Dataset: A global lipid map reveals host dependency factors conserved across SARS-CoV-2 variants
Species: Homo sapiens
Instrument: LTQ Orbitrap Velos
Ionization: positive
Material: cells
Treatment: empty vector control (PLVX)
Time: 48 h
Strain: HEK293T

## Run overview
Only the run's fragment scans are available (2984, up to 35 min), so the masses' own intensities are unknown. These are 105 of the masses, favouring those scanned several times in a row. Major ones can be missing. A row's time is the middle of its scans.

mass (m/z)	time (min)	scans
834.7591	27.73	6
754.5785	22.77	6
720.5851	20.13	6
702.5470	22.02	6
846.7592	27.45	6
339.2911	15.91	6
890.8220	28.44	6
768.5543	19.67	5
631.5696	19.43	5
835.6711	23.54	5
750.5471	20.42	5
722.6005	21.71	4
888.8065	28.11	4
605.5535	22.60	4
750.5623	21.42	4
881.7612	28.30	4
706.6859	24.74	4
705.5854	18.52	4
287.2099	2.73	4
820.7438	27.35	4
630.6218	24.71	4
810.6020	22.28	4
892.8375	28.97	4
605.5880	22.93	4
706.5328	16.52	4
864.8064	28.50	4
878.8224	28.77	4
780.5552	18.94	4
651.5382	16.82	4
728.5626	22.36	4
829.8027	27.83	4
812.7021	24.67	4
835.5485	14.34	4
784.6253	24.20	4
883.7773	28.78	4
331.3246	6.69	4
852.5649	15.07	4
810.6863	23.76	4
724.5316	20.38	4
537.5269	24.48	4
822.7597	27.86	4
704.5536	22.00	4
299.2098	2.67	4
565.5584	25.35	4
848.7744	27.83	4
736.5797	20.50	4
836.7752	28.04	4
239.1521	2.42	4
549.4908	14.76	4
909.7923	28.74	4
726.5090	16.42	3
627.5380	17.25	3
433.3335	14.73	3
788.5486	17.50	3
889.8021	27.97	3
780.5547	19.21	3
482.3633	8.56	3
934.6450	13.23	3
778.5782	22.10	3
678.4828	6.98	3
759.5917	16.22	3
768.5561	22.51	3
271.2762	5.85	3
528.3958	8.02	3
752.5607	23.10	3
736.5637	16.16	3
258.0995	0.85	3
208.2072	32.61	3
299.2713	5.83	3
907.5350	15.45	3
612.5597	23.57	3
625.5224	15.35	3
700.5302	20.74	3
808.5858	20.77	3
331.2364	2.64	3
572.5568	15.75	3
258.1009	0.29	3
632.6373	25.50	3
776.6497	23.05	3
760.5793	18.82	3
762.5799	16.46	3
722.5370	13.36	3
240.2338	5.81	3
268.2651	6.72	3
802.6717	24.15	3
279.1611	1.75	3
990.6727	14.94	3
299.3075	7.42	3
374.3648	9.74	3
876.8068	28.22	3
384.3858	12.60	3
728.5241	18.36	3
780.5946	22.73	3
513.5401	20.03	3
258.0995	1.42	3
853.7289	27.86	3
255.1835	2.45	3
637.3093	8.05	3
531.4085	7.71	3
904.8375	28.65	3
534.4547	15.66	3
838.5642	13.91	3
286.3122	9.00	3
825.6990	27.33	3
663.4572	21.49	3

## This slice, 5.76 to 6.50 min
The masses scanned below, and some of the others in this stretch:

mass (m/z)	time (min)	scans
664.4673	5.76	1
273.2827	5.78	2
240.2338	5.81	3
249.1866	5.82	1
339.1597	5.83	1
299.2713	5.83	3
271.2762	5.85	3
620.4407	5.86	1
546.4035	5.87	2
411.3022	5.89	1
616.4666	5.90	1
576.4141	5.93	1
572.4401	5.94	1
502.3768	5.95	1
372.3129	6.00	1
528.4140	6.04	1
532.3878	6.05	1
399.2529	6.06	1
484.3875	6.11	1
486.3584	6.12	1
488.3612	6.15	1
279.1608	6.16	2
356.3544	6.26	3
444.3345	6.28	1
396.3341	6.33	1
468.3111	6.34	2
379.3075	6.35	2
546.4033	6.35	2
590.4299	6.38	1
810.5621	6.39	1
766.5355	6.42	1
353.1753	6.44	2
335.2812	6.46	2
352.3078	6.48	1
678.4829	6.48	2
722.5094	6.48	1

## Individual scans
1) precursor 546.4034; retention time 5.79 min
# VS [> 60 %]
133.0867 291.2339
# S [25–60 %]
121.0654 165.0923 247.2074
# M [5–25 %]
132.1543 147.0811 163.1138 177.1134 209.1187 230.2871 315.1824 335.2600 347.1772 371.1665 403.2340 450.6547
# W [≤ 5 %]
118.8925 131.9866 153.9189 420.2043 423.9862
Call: [M+NH4]+ of C29H52O8; a weak lead is CCCCCCCCCc1ccc(OCCOCCOCCOCCOCCOCCOCCO)cc1 or something close to it. Confidence 0.51.
Structure candidates for C29H52O8 [M+NH4]+, most likely first:
  CCCCCCCCCc1ccc(OCCOCCOCCOCCOCCOCCOCCO)cc1 (0.21)
  CCCCCCC(C)(C)c1ccc(OCCOCCOCCOCCOCCOCCOCCO)cc1 (0.17)
  something else (0.62)
Assigned peaks:
  121.0654 = C8H9O+
  147.0811 = C10H11O+
  165.0923 = C10H13O2+
  209.1187 = C12H17O3+
  247.2074 = C17H27O+
  291.2339 = C19H31O2+
  315.1824 = C16H27O6+
  403.2340 = C20H35O8+ (C9H21N lost)

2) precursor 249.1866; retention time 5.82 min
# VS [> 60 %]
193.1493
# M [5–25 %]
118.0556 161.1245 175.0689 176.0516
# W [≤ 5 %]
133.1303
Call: Ion formula C16H25O2+; adduct and structure open. A better scan would help confirm this. Some main peaks are unassigned, so the spectrum may be mixed.

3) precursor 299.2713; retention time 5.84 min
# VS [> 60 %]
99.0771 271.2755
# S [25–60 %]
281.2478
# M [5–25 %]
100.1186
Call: Ion formula C17H35N2O2+; adduct and structure open. A better scan would help confirm this. Some main peaks are unassigned, so the spectrum may be mixed.

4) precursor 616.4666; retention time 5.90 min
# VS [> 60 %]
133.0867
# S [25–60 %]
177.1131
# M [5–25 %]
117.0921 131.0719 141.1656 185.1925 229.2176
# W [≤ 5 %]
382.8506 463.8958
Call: Best ion formula, uncertain: C30H66NO11+. This spectrum alone may not be enough to confirm it. Confidence 0.58.
Structure candidates for C30H62O11 [M+NH4]+, most likely first:
  CCCCCCCCCCOCCOCCOCCOCCOCCOCCOCCOCCOCCOCCO (0.26)
  something else (0.74)
Assigned peaks:
  117.0921 = C6H13O2+
  131.0719 = C6H11O3+
  133.0867 = C6H13O3+
  141.1656 = C10H21+
  177.1131 = C8H17O4+
  229.2176 = C14H29O2+

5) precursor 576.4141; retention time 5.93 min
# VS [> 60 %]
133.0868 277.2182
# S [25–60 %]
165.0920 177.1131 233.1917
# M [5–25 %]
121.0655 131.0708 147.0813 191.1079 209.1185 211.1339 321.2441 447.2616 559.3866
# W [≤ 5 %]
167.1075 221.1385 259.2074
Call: Ion formula C30H58NO9+; adduct and structure open. Confidence 1.00. Likely class: Benzene and substituted derivatives.
Assigned peaks:
  121.0655 = C8H9O+
  131.0708 = C6H11O3+
  133.0868 = C6H13O3+
  147.0813 = C10H11O+
  165.0920 = C10H13O2+
  167.1075 = C10H15O2+
  177.1131 = C8H17O4+
  191.1079 = C12H15O2+
  209.1185 = C12H17O3+
  211.1339 = C12H19O3+
  233.1917 = C16H25O+
  259.2074 = C18H27O+
  277.2182 = C18H29O2+
  447.2616 = C22H39O9+ (C8H19N lost)
  559.3866 = C30H55O9+ (NH3 lost)

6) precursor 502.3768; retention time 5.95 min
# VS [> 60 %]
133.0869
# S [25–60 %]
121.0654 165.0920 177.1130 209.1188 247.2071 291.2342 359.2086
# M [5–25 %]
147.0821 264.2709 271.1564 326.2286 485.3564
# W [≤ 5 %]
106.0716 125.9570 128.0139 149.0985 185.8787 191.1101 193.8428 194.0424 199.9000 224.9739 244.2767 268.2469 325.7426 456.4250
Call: [M+NH4]+ of C27H48O7; a weak lead is CCCCCCCCCc1ccc(OCCOCCOCCOCCOCCOCCO)cc1 or something close to it. Confidence 0.51. Likely class: Benzene and substituted derivatives.
Structure candidates for C27H48O7 [M+NH4]+, most likely first:
  CCCCCCCCCc1ccc(OCCOCCOCCOCCOCCOCCO)cc1 (0.37)
  CCCCCCC(C)(C)c1ccc(OCCOCCOCCOCCOCCOCCO)cc1 (0.29)
  CCC(C)CCC(CC)c1ccc(OCCOCCOCCOCCOCCOCCO)cc1 (0.04)
  something else (0.30)
Assigned peaks:
  121.0654 = C8H9O+
  147.0821 = C10H11O+
  165.0920 = C10H13O2+
  209.1188 = C12H17O3+
  247.2071 = C17H27O+
  264.2709 = C18H34N+
  271.1564 = C14H23O5+
  359.2086 = C18H31O7+ (C9H21N lost)

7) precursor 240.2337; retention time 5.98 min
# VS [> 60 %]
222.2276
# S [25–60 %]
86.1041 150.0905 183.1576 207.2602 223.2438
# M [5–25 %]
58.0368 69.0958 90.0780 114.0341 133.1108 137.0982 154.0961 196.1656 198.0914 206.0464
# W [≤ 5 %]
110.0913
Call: Best ion formula, uncertain: C15H30NO+. A better scan would help confirm this. Some main peaks are unassigned, so the spectrum may be mixed.

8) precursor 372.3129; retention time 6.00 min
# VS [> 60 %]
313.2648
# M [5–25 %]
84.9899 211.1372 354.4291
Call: Ion formula C21H42NO4+; adduct and structure open. A better scan would help confirm this. Some main peaks are unassigned, so the spectrum may be mixed.

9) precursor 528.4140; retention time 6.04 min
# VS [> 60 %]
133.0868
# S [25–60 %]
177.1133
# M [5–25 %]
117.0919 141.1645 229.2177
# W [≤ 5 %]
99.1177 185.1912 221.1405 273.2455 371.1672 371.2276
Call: [M+NH4]+ of C26H54O9; a weak lead is CCCCCCCCCCOCCOCCOCCOCCOCCOCCOCCOCCO or something close to it. Confidence 0.53. Likely class: Organooxygen compounds.
Assigned peaks:
  99.1177 = C7H15+
  117.0919 = C6H13O2+
  133.0868 = C6H13O3+
  141.1645 = C10H21+
  177.1133 = C8H17O4+
  185.1912 = C12H25O+
  221.1405 = C10H21O5+
  229.2177 = C14H29O2+

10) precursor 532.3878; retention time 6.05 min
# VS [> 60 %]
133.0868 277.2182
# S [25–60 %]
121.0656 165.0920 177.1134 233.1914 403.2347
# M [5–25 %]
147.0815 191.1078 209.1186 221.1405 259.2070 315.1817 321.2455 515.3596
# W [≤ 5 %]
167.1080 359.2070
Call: Likely CC(C)(C)CC(C)(C)c1ccc(OCCOCCOCCOCCOCCOCCOCCO)cc1 (C28H50O8, [M+NH4]+). Confidence 0.74. Likely class: Benzene and substituted derivatives.
Structure candidates for C28H50O8 [M+NH4]+, most likely first:
  CC(C)(C)CC(C)(C)c1ccc(OCCOCCOCCOCCOCCOCCOCCO)cc1 (0.74)
  something else (0.26)
Assigned peaks:
  121.0656 = C8H9O+
  147.0815 = C10H11O+
  165.0920 = C10H13O2+
  167.1080 = C10H15O2+
  191.1078 = C12H15O2+
  209.1186 = C12H17O3+
  233.1914 = C16H25O+ (*CCOc1ccc(C(C)(C)CC(C)(C)C)cc1)
  259.2070 = C18H27O+
  277.2182 = C18H29O2+ (*CCOCCOc1ccc(C(C)(C)CC(C)(C)C)cc1)
  315.1817 = C16H27O6+
  403.2347 = C20H35O8+ (*c1ccc(OCCOCCOCCOCCOCCOCCOCCO)cc1)
  515.3596 = C28H51O8+ (NH3 lost)

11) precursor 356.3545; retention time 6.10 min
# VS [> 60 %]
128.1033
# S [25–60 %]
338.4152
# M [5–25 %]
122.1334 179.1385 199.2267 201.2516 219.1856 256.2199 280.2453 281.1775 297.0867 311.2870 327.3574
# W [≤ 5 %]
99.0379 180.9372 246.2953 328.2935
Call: Best ion formula, uncertain: C22H46NO2+. Some main peaks are unassigned, so the spectrum may be mixed.

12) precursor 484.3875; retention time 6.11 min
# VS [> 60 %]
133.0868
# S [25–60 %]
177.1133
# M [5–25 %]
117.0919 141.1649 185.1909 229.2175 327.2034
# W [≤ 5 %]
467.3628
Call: [M+NH4]+ of C24H50O8; a weak lead is CCCCCCCCCCOCCOCCOCCOCCOCCOCCOCCO or something close to it. Confidence 0.56. Likely class: Organooxygen compounds.
Assigned peaks:
  117.0919 = C6H13O2+
  133.0868 = C6H13O3+
  141.1649 = C10H21+
  177.1133 = C8H17O4+
  185.1909 = C12H25O+
  229.2175 = C14H29O2+
  327.2034 = C14H31O8+ (C10H23N lost)

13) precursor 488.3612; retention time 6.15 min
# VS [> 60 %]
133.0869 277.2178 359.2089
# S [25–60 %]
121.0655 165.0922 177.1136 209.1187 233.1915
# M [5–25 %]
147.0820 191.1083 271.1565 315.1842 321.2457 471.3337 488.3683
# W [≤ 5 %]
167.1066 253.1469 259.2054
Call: Likely CC(C)(C)CC(C)(C)c1ccc(OCCOCCOCCOCCOCCOCCO)cc1 (C26H46O7, [M+NH4]+). Confidence 0.73. Likely class: Benzene and substituted derivatives.
Structure candidates for C26H46O7 [M+NH4]+, most likely first:
  CC(C)(C)CC(C)(C)c1ccc(OCCOCCOCCOCCOCCOCCO)cc1 (0.73)
  something else (0.27)
Assigned peaks:
  121.0655 = C8H9O+
  147.0820 = C10H11O+
  165.0922 = C10H13O2+
  191.1083 = C12H15O2+
  209.1187 = C12H17O3+
  233.1915 = C16H25O+ (*CCOc1ccc(C(C)(C)CC(C)(C)C)cc1)
  271.1565 = C14H23O5+
  359.2089 = C18H31O7+ (*c1ccc(OCCOCCOCCOCCOCCOCCO)cc1)
  471.3337 = C26H47O7+ (NH3 lost)

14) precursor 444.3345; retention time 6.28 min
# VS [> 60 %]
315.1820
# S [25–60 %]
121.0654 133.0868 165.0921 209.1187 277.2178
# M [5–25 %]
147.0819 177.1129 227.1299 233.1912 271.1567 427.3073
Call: Likely CC(C)(C)CC(C)(C)c1ccc(OCCOCCOCCOCCOCCO)cc1 (C24H42O6, [M+NH4]+). Confidence 0.71. Likely class: Benzene and substituted derivatives.
Structure candidates for C24H42O6 [M+NH4]+, most likely first:
  CC(C)(C)CC(C)(C)c1ccc(OCCOCCOCCOCCOCCO)cc1 (0.71)
  CCCCCC(C)(C)c1ccc(OCCOCCOCCOCCOCCO)cc1 (0.04)
  something else (0.25)
Assigned peaks:
  121.0654 = C8H9O+
  147.0819 = C10H11O+
  165.0921 = C10H13O2+
  209.1187 = C12H17O3+
  227.1299 = C12H19O4+
  233.1912 = C16H25O+ (*CCOc1ccc(C(C)(C)CC(C)(C)C)cc1)
  315.1820 = C16H27O6+ (*c1ccc(OCCOCCOCCOCCOCCO)cc1)
  427.3073 = C24H43O6+ (NH3 lost)

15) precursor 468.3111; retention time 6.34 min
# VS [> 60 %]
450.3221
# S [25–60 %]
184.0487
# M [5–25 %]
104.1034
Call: Best ion formula, uncertain: C22H47NO7P+. Some main peaks are unassigned, so the spectrum may be mixed.

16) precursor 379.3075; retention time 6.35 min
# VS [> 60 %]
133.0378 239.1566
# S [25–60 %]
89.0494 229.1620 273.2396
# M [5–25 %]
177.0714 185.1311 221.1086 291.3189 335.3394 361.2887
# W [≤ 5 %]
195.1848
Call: Ion formula C20H43O6+; adduct and structure open. A better scan would help confirm this. Some main peaks are unassigned, so the spectrum may be mixed.

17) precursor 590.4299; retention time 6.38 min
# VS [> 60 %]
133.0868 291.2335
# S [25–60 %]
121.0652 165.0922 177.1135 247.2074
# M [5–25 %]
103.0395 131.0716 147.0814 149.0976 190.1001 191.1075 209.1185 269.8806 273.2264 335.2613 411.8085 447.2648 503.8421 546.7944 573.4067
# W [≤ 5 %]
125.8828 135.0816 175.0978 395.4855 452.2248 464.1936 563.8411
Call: [M+NH4]+ of C31H56O9; a weak lead is CCCCCCCCCc1ccc(OCCOCCOCCOCCOCCOCCOCCOCCO)cc1 or something close to it. Confidence 0.52.
Structure candidates for C31H56O9 [M+NH4]+, most likely first:
  CCCCCCCCCc1ccc(OCCOCCOCCOCCOCCOCCOCCOCCO)cc1 (0.29)
  CCC(C)CCC(CC)c1ccc(OCCOCCOCCOCCOCCOCCOCCOCCO)cc1 (0.04)
  CCCCCCC(C)(C)c1ccc(OCCOCCOCCOCCOCCOCCOCCOCCO)cc1 (0.04)
  CCCCC(CCCC)c1ccc(OCCOCCOCCOCCOCCOCCOCCOCCO)cc1 (0.03)
  something else (0.60)
Assigned peaks:
  103.0395 = C4H7O3+
  121.0652 = C8H9O+
  131.0716 = C6H11O3+
  135.0816 = C9H11O+
  147.0814 = C10H11O+
  149.0976 = C10H13O+
  165.0922 = C10H13O2+
  175.0978 = C8H15O4+
  191.1075 = C12H15O2+
  209.1185 = C12H17O3+
  247.2074 = C17H27O+
  291.2335 = C19H31O2+

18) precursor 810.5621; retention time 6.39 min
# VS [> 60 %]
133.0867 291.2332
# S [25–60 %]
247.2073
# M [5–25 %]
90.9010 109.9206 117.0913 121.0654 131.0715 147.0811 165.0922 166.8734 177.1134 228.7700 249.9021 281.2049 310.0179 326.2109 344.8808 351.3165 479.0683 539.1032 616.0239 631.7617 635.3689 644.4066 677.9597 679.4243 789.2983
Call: [M+NH4]+ of C41H76O14; a weak lead is CCCCCCCCCc1ccc(OCCOCCOCCOCCOCCOCCOCCOCCOCCOCCOCCOCCOCCO)cc1 or something close to it. Confidence 0.52.
Structure candidates for C41H76O14 [M+NH4]+, most likely first:
  CCCCCCCCCc1ccc(OCCOCCOCCOCCOCCOCCOCCOCCOCCOCCOCCOCCOCCO)cc1 (0.38)
  CCC(C)CCC(CC)c1ccc(OCCOCCOCCOCCOCCOCCOCCOCCOCCOCCOCCOCCOCCO)cc1 (0.06)
  CCCCCCC(C)(C)c1ccc(OCCOCCOCCOCCOCCOCCOCCOCCOCCOCCOCCOCCOCCO)cc1 (0.05)
  CCCCCC(C)(CC)c1ccc(OCCOCCOCCOCCOCCOCCOCCOCCOCCOCCOCCOCCOCCO)cc1 (0.04)
  something else (0.47)
Assigned peaks:
  117.0913 = C6H13O2+
  121.0654 = C8H9O+
  131.0715 = C6H11O3+
  133.0867 = C6H13O3+
  147.0811 = C10H11O+
  165.0922 = C10H13O2+
  177.1134 = C8H17O4+
  247.2073 = C17H27O+
  291.2332 = C19H31O2+

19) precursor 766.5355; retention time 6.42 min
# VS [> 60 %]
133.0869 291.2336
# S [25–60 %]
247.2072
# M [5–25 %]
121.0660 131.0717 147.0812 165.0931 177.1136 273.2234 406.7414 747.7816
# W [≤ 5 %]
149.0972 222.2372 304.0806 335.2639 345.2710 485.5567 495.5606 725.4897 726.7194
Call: [M+NH4]+ of C39H72O13; a weak lead is CCCCCCCCCc1ccc(OCCOCCOCCOCCOCCOCCOCCOCCOCCOCCOCCOCCO)cc1 or something close to it. Confidence 0.52. Likely class: Phenol ethers.
Structure candidates for C39H72O13 [M+NH4]+, most likely first:
  CCCCCCCCCc1ccc(OCCOCCOCCOCCOCCOCCOCCOCCOCCOCCOCCOCCO)cc1 (0.36)
  CCC(C)CCC(CC)c1ccc(OCCOCCOCCOCCOCCOCCOCCOCCOCCOCCOCCOCCO)cc1 (0.04)
  CCCCCCC(C)(C)c1ccc(OCCOCCOCCOCCOCCOCCOCCOCCOCCOCCOCCOCCO)cc1 (0.03)
  something else (0.57)
Assigned peaks:
  121.0660 = C8H9O+
  131.0717 = C6H11O3+
  133.0869 = C6H13O3+
  147.0812 = C10H11O+
  149.0972 = C10H13O+
  177.1136 = C8H17O4+
  247.2072 = C17H27O+
  273.2234 = C19H29O+
  291.2336 = C19H31O2+

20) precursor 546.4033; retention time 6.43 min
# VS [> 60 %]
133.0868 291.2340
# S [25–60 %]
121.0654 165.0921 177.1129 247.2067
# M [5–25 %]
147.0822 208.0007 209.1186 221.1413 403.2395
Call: [M+NH4]+ of C29H52O8; a weak lead is CCCCCCCCCc1ccc(OCCOCCOCCOCCOCCOCCOCCO)cc1 or something close to it. Confidence 0.51.
Structure candidates for C29H52O8 [M+NH4]+, most likely first:
  CCCCCCCCCc1ccc(OCCOCCOCCOCCOCCOCCOCCO)cc1 (0.21)
  CCCCCCC(C)(C)c1ccc(OCCOCCOCCOCCOCCOCCOCCO)cc1 (0.17)
  something else (0.62)
Assigned peaks:
  121.0654 = C8H9O+
  147.0822 = C10H11O+
  165.0921 = C10H13O2+
  209.1186 = C12H17O3+
  247.2067 = C17H27O+
  291.2340 = C19H31O2+

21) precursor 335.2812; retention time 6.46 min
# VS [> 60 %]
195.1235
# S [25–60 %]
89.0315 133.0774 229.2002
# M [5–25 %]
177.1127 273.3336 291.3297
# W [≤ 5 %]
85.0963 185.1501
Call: Best ion formula, uncertain: C18H39O5+. Confidence 0.69.
Structure candidates for C18H38O5 [M+H]+, most likely first:
  2-[2-[2-(2-decan-4-yloxyethoxy)ethoxy]ethoxy]ethanol, CCCCCCC(CCC)OCCOCCOCCOCCO (0.25)
  2-[2-[2-(2-decoxyethoxy)ethoxy]ethoxy]ethanol, CCCCCCCCCCOCCOCCOCCOCCO (0.14)
  2-[2-[2-(2-decan-5-yloxyethoxy)ethoxy]ethoxy]ethanol, CCCCCC(CCCC)OCCOCCOCCOCCO (0.06)
  something else (0.55)
Assigned peaks:
  195.1235 = C8H19O5+ (C10H20 lost)

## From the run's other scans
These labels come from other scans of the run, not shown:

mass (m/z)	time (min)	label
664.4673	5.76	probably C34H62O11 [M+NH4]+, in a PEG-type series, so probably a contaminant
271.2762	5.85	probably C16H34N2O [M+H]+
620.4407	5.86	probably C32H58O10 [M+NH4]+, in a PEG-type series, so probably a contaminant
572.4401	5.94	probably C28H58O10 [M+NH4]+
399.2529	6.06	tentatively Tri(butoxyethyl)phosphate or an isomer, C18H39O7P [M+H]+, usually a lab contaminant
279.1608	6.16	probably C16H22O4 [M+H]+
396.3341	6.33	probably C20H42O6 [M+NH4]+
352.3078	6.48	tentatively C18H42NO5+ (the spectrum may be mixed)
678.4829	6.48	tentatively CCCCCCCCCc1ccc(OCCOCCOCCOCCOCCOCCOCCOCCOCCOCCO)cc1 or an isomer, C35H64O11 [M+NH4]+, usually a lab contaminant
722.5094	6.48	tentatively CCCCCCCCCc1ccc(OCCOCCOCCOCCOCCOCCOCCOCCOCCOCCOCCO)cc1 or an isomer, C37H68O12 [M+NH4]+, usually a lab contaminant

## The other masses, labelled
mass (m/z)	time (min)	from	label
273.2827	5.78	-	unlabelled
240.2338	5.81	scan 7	tentatively C15H30NO+ (the spectrum may be mixed)
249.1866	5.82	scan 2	probably C16H25O2+ (the spectrum may be mixed)
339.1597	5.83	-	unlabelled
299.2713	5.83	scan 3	probably C17H35N2O2+ (the spectrum may be mixed)
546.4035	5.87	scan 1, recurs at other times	tentatively CCCCCCCCCc1ccc(OCCOCCOCCOCCOCCOCCOCCO)cc1 or an isomer, C29H52O8 [M+NH4]+, usually a lab contaminant (perhaps background, or a peak's tail)
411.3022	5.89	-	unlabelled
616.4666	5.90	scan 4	tentatively C30H66NO11+
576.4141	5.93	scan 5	C30H58NO9+, in a PEG-type series, so probably a contaminant
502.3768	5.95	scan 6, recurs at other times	tentatively CCCCCCCCCc1ccc(OCCOCCOCCOCCOCCOCCO)cc1 or an isomer, C27H48O7 [M+NH4]+, usually a lab contaminant (perhaps background, or a peak's tail)
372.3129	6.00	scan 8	probably C21H42NO4+ (the spectrum may be mixed)
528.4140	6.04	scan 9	tentatively CCCCCCCCCCOCCOCCOCCOCCOCCOCCOCCOCCO or an isomer, C26H54O9 [M+NH4]+, usually a lab contaminant
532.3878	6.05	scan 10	likely CC(C)(C)CC(C)(C)c1ccc(OCCOCCOCCOCCOCCOCCOCCO)cc1, C28H50O8 [M+NH4]+, usually a lab contaminant
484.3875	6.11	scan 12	tentatively CCCCCCCCCCOCCOCCOCCOCCOCCOCCOCCO or an isomer, C24H50O8 [M+NH4]+, usually a lab contaminant
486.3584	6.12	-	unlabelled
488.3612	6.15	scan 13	likely CC(C)(C)CC(C)(C)c1ccc(OCCOCCOCCOCCOCCOCCO)cc1, C26H46O7 [M+NH4]+, usually a lab contaminant
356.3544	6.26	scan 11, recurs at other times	tentatively C22H46NO2+ (the spectrum may be mixed) (perhaps background, or a peak's tail)
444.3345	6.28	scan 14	likely CC(C)(C)CC(C)(C)c1ccc(OCCOCCOCCOCCOCCO)cc1, C24H42O6 [M+NH4]+, usually a lab contaminant
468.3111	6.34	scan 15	tentatively C22H47NO7P+ (the spectrum may be mixed)
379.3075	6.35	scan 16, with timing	probably [M+H]+ of the molecule that gives 396.3341 (C20H42O6)
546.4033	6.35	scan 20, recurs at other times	tentatively CCCCCCCCCc1ccc(OCCOCCOCCOCCOCCOCCOCCO)cc1 or an isomer, C29H52O8 [M+NH4]+, usually a lab contaminant (perhaps background, or a peak's tail)
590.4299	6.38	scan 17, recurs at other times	tentatively CCCCCCCCCc1ccc(OCCOCCOCCOCCOCCOCCOCCOCCO)cc1 or an isomer, C31H56O9 [M+NH4]+, usually a lab contaminant (perhaps background, or a peak's tail)
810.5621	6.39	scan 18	tentatively CCCCCCCCCc1ccc(OCCOCCOCCOCCOCCOCCOCCOCCOCCOCCOCCOCCOCCO)cc1 or an isomer, C41H76O14 [M+NH4]+, usually a lab contaminant
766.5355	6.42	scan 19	tentatively CCCCCCCCCc1ccc(OCCOCCOCCOCCOCCOCCOCCOCCOCCOCCOCCOCCO)cc1 or an isomer, C39H72O13 [M+NH4]+, usually a lab contaminant
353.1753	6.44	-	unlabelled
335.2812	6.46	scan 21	tentatively C18H39O5+

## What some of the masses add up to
- At 6.33 min, 2 masses probably come from one molecule, C20H42O6: 396.3341 [M+NH4]+ and 379.3075 [M+H]+.